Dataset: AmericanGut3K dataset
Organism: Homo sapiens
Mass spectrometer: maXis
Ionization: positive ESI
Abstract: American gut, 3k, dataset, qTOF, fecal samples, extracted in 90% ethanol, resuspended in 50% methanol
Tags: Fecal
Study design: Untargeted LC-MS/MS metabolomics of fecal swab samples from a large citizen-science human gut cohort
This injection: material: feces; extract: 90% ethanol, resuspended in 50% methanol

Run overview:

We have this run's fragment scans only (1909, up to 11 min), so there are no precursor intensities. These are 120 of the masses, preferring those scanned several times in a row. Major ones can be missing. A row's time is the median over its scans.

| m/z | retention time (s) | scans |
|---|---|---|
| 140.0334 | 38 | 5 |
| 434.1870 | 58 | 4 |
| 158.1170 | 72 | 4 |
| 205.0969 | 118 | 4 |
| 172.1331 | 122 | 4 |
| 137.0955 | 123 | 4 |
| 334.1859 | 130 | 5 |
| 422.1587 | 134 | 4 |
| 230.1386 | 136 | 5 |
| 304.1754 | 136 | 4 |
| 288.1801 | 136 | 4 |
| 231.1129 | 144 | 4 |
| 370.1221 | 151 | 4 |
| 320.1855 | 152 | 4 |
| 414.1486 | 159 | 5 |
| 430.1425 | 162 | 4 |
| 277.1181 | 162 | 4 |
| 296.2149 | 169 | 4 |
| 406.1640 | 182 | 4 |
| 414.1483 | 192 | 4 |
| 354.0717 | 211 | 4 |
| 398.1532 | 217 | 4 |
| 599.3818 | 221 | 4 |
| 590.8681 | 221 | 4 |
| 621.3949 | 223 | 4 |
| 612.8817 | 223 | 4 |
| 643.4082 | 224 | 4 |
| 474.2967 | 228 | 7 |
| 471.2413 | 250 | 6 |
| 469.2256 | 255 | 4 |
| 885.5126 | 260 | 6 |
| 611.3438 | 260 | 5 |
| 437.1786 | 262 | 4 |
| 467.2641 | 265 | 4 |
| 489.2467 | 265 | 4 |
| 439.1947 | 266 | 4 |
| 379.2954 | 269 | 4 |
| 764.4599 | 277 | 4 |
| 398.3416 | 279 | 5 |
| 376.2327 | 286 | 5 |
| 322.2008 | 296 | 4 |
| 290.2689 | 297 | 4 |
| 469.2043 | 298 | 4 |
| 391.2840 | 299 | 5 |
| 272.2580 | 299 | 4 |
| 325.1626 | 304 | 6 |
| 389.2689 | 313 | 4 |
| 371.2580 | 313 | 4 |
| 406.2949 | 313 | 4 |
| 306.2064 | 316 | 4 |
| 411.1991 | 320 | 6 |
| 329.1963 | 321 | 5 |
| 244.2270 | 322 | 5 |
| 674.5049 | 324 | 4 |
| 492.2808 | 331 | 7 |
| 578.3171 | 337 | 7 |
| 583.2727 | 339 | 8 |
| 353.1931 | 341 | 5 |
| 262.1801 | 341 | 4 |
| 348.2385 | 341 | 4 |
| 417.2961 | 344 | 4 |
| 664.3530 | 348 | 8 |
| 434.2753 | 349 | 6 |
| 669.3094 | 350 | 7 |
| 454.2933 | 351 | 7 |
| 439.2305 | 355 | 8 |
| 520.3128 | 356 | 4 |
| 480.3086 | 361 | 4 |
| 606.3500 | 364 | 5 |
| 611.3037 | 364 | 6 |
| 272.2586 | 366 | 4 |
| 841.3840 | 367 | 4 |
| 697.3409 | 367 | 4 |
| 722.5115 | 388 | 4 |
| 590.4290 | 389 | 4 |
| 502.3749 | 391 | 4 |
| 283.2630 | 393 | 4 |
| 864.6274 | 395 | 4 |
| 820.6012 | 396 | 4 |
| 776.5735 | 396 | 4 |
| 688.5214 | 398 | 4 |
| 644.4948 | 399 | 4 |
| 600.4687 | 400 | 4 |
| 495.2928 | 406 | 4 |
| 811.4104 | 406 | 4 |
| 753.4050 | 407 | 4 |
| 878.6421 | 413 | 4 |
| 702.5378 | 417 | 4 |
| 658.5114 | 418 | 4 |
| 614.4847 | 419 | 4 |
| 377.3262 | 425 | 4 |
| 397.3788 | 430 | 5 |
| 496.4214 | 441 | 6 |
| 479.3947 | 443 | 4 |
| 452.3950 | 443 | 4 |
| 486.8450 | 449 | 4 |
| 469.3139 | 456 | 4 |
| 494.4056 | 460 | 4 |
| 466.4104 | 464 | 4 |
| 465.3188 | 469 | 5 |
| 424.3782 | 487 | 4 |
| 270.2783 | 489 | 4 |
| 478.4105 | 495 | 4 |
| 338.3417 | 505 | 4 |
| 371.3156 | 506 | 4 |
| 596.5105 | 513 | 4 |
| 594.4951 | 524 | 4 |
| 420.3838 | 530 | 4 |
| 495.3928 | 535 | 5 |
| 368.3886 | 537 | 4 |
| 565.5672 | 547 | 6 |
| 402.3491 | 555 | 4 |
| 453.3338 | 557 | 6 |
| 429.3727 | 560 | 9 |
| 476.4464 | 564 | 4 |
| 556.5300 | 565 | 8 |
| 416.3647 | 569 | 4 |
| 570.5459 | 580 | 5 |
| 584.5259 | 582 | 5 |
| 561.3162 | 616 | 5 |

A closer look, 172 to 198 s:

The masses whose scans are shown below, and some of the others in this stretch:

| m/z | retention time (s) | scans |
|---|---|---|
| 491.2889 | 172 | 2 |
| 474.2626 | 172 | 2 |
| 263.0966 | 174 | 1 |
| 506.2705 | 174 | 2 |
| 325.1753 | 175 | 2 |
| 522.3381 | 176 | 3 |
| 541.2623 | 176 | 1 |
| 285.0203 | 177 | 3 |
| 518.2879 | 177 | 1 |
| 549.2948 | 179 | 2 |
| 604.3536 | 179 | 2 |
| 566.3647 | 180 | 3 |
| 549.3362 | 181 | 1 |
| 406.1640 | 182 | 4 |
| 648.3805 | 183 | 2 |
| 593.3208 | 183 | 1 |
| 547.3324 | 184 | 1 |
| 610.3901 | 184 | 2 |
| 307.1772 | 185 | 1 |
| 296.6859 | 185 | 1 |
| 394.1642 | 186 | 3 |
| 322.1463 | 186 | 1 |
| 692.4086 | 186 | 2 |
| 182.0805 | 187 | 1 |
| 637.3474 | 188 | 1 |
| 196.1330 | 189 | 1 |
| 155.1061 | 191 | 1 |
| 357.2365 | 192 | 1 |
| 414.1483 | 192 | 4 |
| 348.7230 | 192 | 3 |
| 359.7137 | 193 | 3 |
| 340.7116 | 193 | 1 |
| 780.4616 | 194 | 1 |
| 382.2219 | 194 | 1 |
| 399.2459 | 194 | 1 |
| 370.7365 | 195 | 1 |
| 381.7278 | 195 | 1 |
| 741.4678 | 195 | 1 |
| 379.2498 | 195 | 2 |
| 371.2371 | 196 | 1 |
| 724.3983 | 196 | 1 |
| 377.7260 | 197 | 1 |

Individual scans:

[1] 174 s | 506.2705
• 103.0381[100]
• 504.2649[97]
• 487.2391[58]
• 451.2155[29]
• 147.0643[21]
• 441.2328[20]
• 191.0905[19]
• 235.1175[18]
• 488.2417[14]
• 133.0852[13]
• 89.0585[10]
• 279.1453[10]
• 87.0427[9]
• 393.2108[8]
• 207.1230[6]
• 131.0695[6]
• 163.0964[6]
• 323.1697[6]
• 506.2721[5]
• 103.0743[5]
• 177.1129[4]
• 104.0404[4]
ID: By mass alone: 103.0381 C4H7O3+, 89.0585 C4H9O2+.

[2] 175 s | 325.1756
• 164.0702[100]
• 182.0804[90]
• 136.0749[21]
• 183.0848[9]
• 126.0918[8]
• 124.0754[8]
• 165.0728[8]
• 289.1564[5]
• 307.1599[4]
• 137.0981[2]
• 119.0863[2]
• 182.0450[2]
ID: Ion formula probably C16H25N2O5+. This ion alone may not settle the call. (p = 0.75).
Peaks:
m/z 124.0754 C7H10NO+
m/z 126.0918 C7H12NO+
m/z 136.0749 C8H10NO+
m/z 164.0702 C9H10NO2+
m/z 182.0804 C9H12NO3+

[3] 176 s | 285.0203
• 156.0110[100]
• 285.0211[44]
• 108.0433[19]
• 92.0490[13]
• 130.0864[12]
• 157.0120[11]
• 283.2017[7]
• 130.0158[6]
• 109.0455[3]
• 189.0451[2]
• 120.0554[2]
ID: Likely Sulfachloropyridazine, Nc1ccc(S(=O)(=O)Nc2ccc(Cl)nn2)cc1 (C10H9ClN4O2S, [M+H]+). (p = 0.89). Class: Benzene and substituted derivatives.
Peaks:
m/z 92.0490 C6H6N+ (piece *c1ccc(N)cc1)
m/z 108.0433 C6H6NO+
m/z 130.0158 C4H5ClN3+ (piece *Nc1ccc(Cl)nn1)
m/z 156.0110 C6H6NO2S+ (piece *S(=O)(=O)c1ccc(N)cc1)
m/z 285.0211 C10H10ClN4O2S+ (precursor)
Ranked candidates for C10H9ClN4O2S [M+H]+:
Sulfachloropyridazine, Nc1ccc(S(=O)(=O)Nc2ccc(Cl)nn2)cc1 (0.89)
Sulfaclozine, Nc1ccc(S(=O)(=O)Nc2cncc(Cl)n2)cc1 (0.04)
none of these (0.07)

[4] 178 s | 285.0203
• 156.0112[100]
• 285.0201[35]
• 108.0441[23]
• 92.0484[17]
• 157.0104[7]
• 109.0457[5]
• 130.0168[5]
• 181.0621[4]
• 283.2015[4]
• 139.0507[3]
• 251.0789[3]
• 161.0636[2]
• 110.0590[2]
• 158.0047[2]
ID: Likely Sulfachloropyridazine, Nc1ccc(S(=O)(=O)Nc2ccc(Cl)nn2)cc1 (C10H9ClN4O2S, [M+H]+). (p = 0.89). Class: Benzene and substituted derivatives.
Peaks:
m/z 92.0484 C6H6N+ (piece *c1ccc(N)cc1)
m/z 108.0441 C6H6NO+
m/z 130.0168 C4H5ClN3+ (piece *Nc1ccc(Cl)nn1)
m/z 156.0112 C6H6NO2S+ (piece *S(=O)(=O)c1ccc(N)cc1)
m/z 285.0201 C10H10ClN4O2S+ (precursor)
Ranked candidates for C10H9ClN4O2S [M+H]+:
Sulfachloropyridazine, Nc1ccc(S(=O)(=O)Nc2ccc(Cl)nn2)cc1 (0.89)
Sulfaclozine, Nc1ccc(S(=O)(=O)Nc2cncc(Cl)n2)cc1 (0.04)
none of these (0.07)

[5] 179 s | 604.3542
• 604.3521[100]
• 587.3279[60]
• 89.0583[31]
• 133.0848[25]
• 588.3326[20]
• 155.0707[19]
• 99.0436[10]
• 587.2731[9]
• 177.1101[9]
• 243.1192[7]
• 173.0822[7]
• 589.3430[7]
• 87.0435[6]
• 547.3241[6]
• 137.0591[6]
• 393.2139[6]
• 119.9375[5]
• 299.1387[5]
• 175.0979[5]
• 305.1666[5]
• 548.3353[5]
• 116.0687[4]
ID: C26H54NO14+; most likely C26H50O14 as [M+NH4]+. No structure assigned. This scan alone may not settle the call. (p = 0.89).
Peaks:
m/z 87.0435 C4H7O2+
m/z 99.0436 C5H7O2+
m/z 133.0848 C6H13O3+
m/z 137.0591 C8H9O2+
m/z 155.0707 C8H11O3+
m/z 173.0822 C11H11NO+•
m/z 587.3279 C26H51O14+ (NH3 lost)
m/z 604.3521 C26H54NO14+ (precursor)

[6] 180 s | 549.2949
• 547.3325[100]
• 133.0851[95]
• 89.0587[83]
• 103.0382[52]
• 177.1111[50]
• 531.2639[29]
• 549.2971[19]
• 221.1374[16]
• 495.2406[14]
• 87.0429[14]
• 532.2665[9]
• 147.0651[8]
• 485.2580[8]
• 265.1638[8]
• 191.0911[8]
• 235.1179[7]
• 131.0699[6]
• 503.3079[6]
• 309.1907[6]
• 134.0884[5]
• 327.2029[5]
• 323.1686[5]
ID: By mass alone: 103.0382 C4H7O3+, 89.0587 C4H9O2+, 87.0429 C4H7O2+.

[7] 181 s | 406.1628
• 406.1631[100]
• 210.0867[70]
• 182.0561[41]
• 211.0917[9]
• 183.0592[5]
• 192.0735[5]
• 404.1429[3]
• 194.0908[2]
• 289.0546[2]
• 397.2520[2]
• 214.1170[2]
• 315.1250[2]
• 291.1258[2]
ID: Ion formula probably C19H25ClN5O3+. (p = 0.57).
Peaks:
m/z 182.0561 C7H8N3O3+
m/z 210.0867 C9H12N3O3+
m/z 406.1631 C19H25ClN5O3+ (precursor)

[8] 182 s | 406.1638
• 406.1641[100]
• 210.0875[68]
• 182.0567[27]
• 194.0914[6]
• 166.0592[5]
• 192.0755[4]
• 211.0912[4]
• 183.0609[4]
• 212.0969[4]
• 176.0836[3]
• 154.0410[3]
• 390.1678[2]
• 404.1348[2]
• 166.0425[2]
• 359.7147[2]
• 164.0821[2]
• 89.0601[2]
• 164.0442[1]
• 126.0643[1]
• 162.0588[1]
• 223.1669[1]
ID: Ion formula probably C19H25ClN5O3+. (p = 0.57).
Peaks:
m/z 176.0836 C8H15ClNO+
m/z 192.0755 C9H10N3O2+
m/z 194.0914 C9H12N3O2+
m/z 406.1641 C19H25ClN5O3+ (precursor)

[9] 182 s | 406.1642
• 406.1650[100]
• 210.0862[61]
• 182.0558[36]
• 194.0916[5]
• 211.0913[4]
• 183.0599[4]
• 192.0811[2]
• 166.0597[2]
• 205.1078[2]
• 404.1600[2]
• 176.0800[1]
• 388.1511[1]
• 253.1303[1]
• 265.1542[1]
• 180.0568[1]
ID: Ion formula probably C19H25ClN5O3+. (p = 0.57).
Peaks:
m/z 182.0558 C7H8N3O3+
m/z 194.0916 C9H12N3O2+
m/z 210.0862 C9H12N3O3+
m/z 406.1650 C19H25ClN5O3+ (precursor)

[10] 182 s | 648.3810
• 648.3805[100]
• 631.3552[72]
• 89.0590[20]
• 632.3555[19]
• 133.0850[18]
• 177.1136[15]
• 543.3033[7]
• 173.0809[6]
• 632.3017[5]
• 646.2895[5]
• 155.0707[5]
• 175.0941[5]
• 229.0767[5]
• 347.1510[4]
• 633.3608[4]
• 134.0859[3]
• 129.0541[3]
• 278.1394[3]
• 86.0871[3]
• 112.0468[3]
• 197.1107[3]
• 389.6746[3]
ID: Composition C28H58NO15+; not identified further. (p = 0.96).
Peaks:
m/z 89.0590 C4H9O2+
m/z 129.0541 C6H9O3+
m/z 133.0850 C6H13O3+
m/z 155.0707 C8H11O3+
m/z 173.0809 C8H13O4+
m/z 278.1394 C15H20NO4+
m/z 631.3552 C28H55O15+ (NH3 lost)
m/z 648.3805 C28H58NO15+ (precursor)

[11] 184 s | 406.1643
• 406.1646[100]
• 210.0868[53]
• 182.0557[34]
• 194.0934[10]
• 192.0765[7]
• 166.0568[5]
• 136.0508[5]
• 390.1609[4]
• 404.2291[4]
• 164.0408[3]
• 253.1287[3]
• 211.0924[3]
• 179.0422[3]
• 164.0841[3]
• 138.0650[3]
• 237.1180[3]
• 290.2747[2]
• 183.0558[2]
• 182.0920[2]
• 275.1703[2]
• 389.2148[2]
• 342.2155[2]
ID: Ion formula probably C19H25ClN5O3+. (p = 0.66).
Peaks:
m/z 136.0508 C6H6N3O+
m/z 138.0650 C6H8N3O+
m/z 164.0841 C7H15ClNO+
m/z 182.0557 C7H8N3O3+
m/z 182.0920 C8H12N3O2+
m/z 192.0765 C9H10N3O2+
m/z 194.0934 C8H17ClNO2+
m/z 210.0868 C9H12N3O3+
m/z 253.1287 C11H17N4O3+
m/z 406.1646 C19H25ClN5O3+ (precursor)
Ranked candidates for C19H24ClN5O3 [M+H]+:
O=c1n(CCCN2CCN(c3cccc(Cl)c3)CC2)nc2n1C=CC(O)C2O (0.34)
none of these (0.66)

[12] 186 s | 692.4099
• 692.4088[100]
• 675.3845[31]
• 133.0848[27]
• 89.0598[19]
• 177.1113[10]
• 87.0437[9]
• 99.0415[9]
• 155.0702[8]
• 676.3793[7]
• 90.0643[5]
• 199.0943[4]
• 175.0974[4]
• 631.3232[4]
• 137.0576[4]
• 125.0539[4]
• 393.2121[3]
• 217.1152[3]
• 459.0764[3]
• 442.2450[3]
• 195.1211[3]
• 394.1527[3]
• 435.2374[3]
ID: Mass differences fit NH3 to 675.3845. By mass alone: 155.0702 C8H11O3+, 89.0598 C4H9O2+, 87.0437 C4H7O2+. Formula candidates: C34H59N3NaO10+ 0.27.

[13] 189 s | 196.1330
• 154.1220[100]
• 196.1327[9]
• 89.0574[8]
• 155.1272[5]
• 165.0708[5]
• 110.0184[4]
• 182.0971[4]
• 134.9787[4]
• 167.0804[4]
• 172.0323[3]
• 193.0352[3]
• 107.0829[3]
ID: Composition C11H18NO2+; not identified further. (p = 0.98).
Peaks:
m/z 154.1220 C9H16NO+ (C2H2O lost)
m/z 196.1327 C11H18NO2+ (precursor)

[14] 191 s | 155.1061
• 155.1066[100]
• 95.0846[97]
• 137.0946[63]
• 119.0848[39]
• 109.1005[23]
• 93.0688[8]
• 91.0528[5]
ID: Ion formula probably C9H15O2+. This scan alone may not settle the call. (p = 0.71).
Peaks:
m/z 93.0688 C7H9+ (C2H6O2 lost)
m/z 95.0846 C7H11+ (C2H4O2 lost)
m/z 109.1005 C8H13+ (CH2O2 lost)
m/z 119.0848 C9H11+ (2 H2O lost)
m/z 155.1066 C9H15O2+ (precursor)

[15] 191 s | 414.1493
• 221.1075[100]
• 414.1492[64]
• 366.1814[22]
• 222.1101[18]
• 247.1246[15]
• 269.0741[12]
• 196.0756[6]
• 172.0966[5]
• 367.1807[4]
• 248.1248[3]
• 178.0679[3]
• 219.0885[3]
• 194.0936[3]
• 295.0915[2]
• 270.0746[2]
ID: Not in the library, but it fragments like Quetiapine Sulfoxide ([O-][S+]1c2ccccc2N=C(N2CCN(CCOCCO)CC2)c2ccccc21) offset by +13.9793 = +O -H2. So [M+H]+ of C21H23N3O4S. Likely change: CH2 oxidized to a carbonyl. The link is tentative.
Peaks:
m/z 172.0966 C8H14NO3+
m/z 221.1075 C15H13N2+
m/z 247.1246 C14H19N2S+
m/z 269.0741 C15H13N2OS+
m/z 366.1814 C21H24N3O3+ (OS lost)
m/z 414.1492 C21H24N3O4S+ (precursor)

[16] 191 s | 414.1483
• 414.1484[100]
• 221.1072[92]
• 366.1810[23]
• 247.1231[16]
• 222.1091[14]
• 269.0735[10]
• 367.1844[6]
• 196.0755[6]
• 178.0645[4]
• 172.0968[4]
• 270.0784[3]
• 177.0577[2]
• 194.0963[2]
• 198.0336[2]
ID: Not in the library, but it fragments like Quetiapine Sulfoxide ([O-][S+]1c2ccccc2N=C(N2CCN(CCOCCO)CC2)c2ccccc21) offset by +13.9793 = +O -H2. Formula C21H23N3O4S, [M+H]+. Suggests CH2 oxidized to a carbonyl. The formula is firmer than the structure.
Peaks:
m/z 172.0968 C8H14NO3+
m/z 221.1072 C15H13N2+
m/z 247.1231 C17H15N2+
m/z 269.0735 C15H13N2OS+
m/z 366.1810 C21H24N3O3+ (OS lost)
m/z 414.1484 C21H24N3O4S+ (precursor)

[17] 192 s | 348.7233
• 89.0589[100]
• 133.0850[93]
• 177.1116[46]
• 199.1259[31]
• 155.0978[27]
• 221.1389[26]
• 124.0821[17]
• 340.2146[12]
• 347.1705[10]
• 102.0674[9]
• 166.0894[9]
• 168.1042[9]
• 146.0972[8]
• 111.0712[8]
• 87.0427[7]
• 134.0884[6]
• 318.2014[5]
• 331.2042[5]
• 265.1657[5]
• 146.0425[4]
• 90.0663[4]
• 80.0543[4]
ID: By mass alone: 146.0972 C10H12N+, 89.0589 C4H9O2+.

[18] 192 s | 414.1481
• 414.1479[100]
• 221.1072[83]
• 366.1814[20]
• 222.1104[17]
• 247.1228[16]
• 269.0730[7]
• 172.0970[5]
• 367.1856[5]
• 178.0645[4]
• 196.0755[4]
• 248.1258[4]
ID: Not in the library, but it fragments like Quetiapine Sulfoxide ([O-][S+]1c2ccccc2N=C(N2CCN(CCOCCO)CC2)c2ccccc21) offset by +13.9793 = +O -H2. That gives C21H23N3O4S ([M+H]+). Probably CH2 oxidized to a carbonyl; the site is not known. The link is tentative.
Peaks:
m/z 172.0970 C8H14NO3+
m/z 221.1072 C15H13N2+
m/z 247.1228 C17H15N2+
m/z 269.0730 C15H13N2OS+
m/z 366.1814 C21H24N3O3+ (OS lost)
m/z 414.1479 C21H24N3O4S+ (precursor)

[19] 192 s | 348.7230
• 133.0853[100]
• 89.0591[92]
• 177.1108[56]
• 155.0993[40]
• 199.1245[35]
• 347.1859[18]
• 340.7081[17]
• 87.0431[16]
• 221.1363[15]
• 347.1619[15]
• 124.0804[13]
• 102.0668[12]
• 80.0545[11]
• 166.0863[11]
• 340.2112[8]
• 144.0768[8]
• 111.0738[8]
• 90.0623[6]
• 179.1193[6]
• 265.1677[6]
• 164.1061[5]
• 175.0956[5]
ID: By mass alone: 89.0591 C4H9O2+, 87.0431 C4H7O2+.

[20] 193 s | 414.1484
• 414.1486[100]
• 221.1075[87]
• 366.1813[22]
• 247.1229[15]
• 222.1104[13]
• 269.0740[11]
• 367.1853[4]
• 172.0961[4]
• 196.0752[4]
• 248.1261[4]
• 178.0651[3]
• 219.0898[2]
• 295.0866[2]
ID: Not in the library, but it fragments like Quetiapine Sulfoxide ([O-][S+]1c2ccccc2N=C(N2CCN(CCOCCO)CC2)c2ccccc21) offset by +13.9793 = +O -H2. Formula C21H23N3O4S, [M+H]+. Suggests CH2 oxidized to a carbonyl. The scaffold is a hypothesis.
Peaks:
m/z 172.0961 C8H14NO3+
m/z 221.1075 C15H13N2+
m/z 247.1229 C17H15N2+
m/z 269.0740 C15H13N2OS+
m/z 295.0866 C20H11N2O+
m/z 366.1813 C21H24N3O3+ (OS lost)
m/z 414.1486 C21H24N3O4S+ (precursor)

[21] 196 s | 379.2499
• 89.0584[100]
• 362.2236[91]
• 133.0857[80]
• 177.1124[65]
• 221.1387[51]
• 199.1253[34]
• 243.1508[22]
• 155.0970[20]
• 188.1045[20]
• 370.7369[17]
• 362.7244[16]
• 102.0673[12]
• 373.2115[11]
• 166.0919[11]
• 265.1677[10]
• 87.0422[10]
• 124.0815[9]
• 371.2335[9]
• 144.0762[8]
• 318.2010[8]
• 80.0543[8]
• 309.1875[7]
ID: Ion formula probably C22H35O5+. This scan alone may not settle the call.

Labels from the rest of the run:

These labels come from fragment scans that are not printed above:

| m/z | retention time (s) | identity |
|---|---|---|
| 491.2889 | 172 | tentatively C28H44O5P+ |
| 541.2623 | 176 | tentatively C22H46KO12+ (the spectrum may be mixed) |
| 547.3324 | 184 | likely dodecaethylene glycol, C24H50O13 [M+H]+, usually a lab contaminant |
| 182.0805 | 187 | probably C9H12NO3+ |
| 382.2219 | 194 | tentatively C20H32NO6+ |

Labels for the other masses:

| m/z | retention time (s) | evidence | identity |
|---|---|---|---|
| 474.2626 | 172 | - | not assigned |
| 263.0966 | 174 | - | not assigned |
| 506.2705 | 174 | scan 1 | not assigned |
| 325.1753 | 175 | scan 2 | tentatively C16H25N2O5+ |
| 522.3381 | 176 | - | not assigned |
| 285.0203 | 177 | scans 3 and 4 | likely Sulfachloropyridazine, C10H9ClN4O2S [M+H]+, often an added standard |
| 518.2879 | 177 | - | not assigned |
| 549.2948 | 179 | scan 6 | not assigned |
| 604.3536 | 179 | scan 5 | probably C26H50O14 [M+NH4]+ |
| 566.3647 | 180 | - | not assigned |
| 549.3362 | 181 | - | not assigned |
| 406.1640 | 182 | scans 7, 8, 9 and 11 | tentatively C19H25ClN5O3+ |
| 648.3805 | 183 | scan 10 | C28H58NO15+ |
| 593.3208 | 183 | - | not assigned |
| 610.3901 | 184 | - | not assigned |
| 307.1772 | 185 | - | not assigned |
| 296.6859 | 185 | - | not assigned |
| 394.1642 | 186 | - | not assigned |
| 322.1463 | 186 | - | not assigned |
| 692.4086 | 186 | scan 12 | not assigned |
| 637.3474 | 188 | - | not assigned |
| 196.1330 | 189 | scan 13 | C11H18NO2+ |
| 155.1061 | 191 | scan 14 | tentatively C9H15O2+ |
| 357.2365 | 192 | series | likely an ethoxylated polymer, in a series 44.026 Da apart in neutral mass |
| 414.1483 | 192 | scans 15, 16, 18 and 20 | probably C21H23N3O4S [M+H]+ |
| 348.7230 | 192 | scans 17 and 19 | not assigned |
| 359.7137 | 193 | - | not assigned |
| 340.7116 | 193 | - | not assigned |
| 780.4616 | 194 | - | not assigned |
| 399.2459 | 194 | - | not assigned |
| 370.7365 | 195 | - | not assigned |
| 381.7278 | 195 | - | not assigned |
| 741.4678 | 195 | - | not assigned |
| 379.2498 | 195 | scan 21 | tentatively C22H35O5+, in a PEG-type series, so probably a contaminant |
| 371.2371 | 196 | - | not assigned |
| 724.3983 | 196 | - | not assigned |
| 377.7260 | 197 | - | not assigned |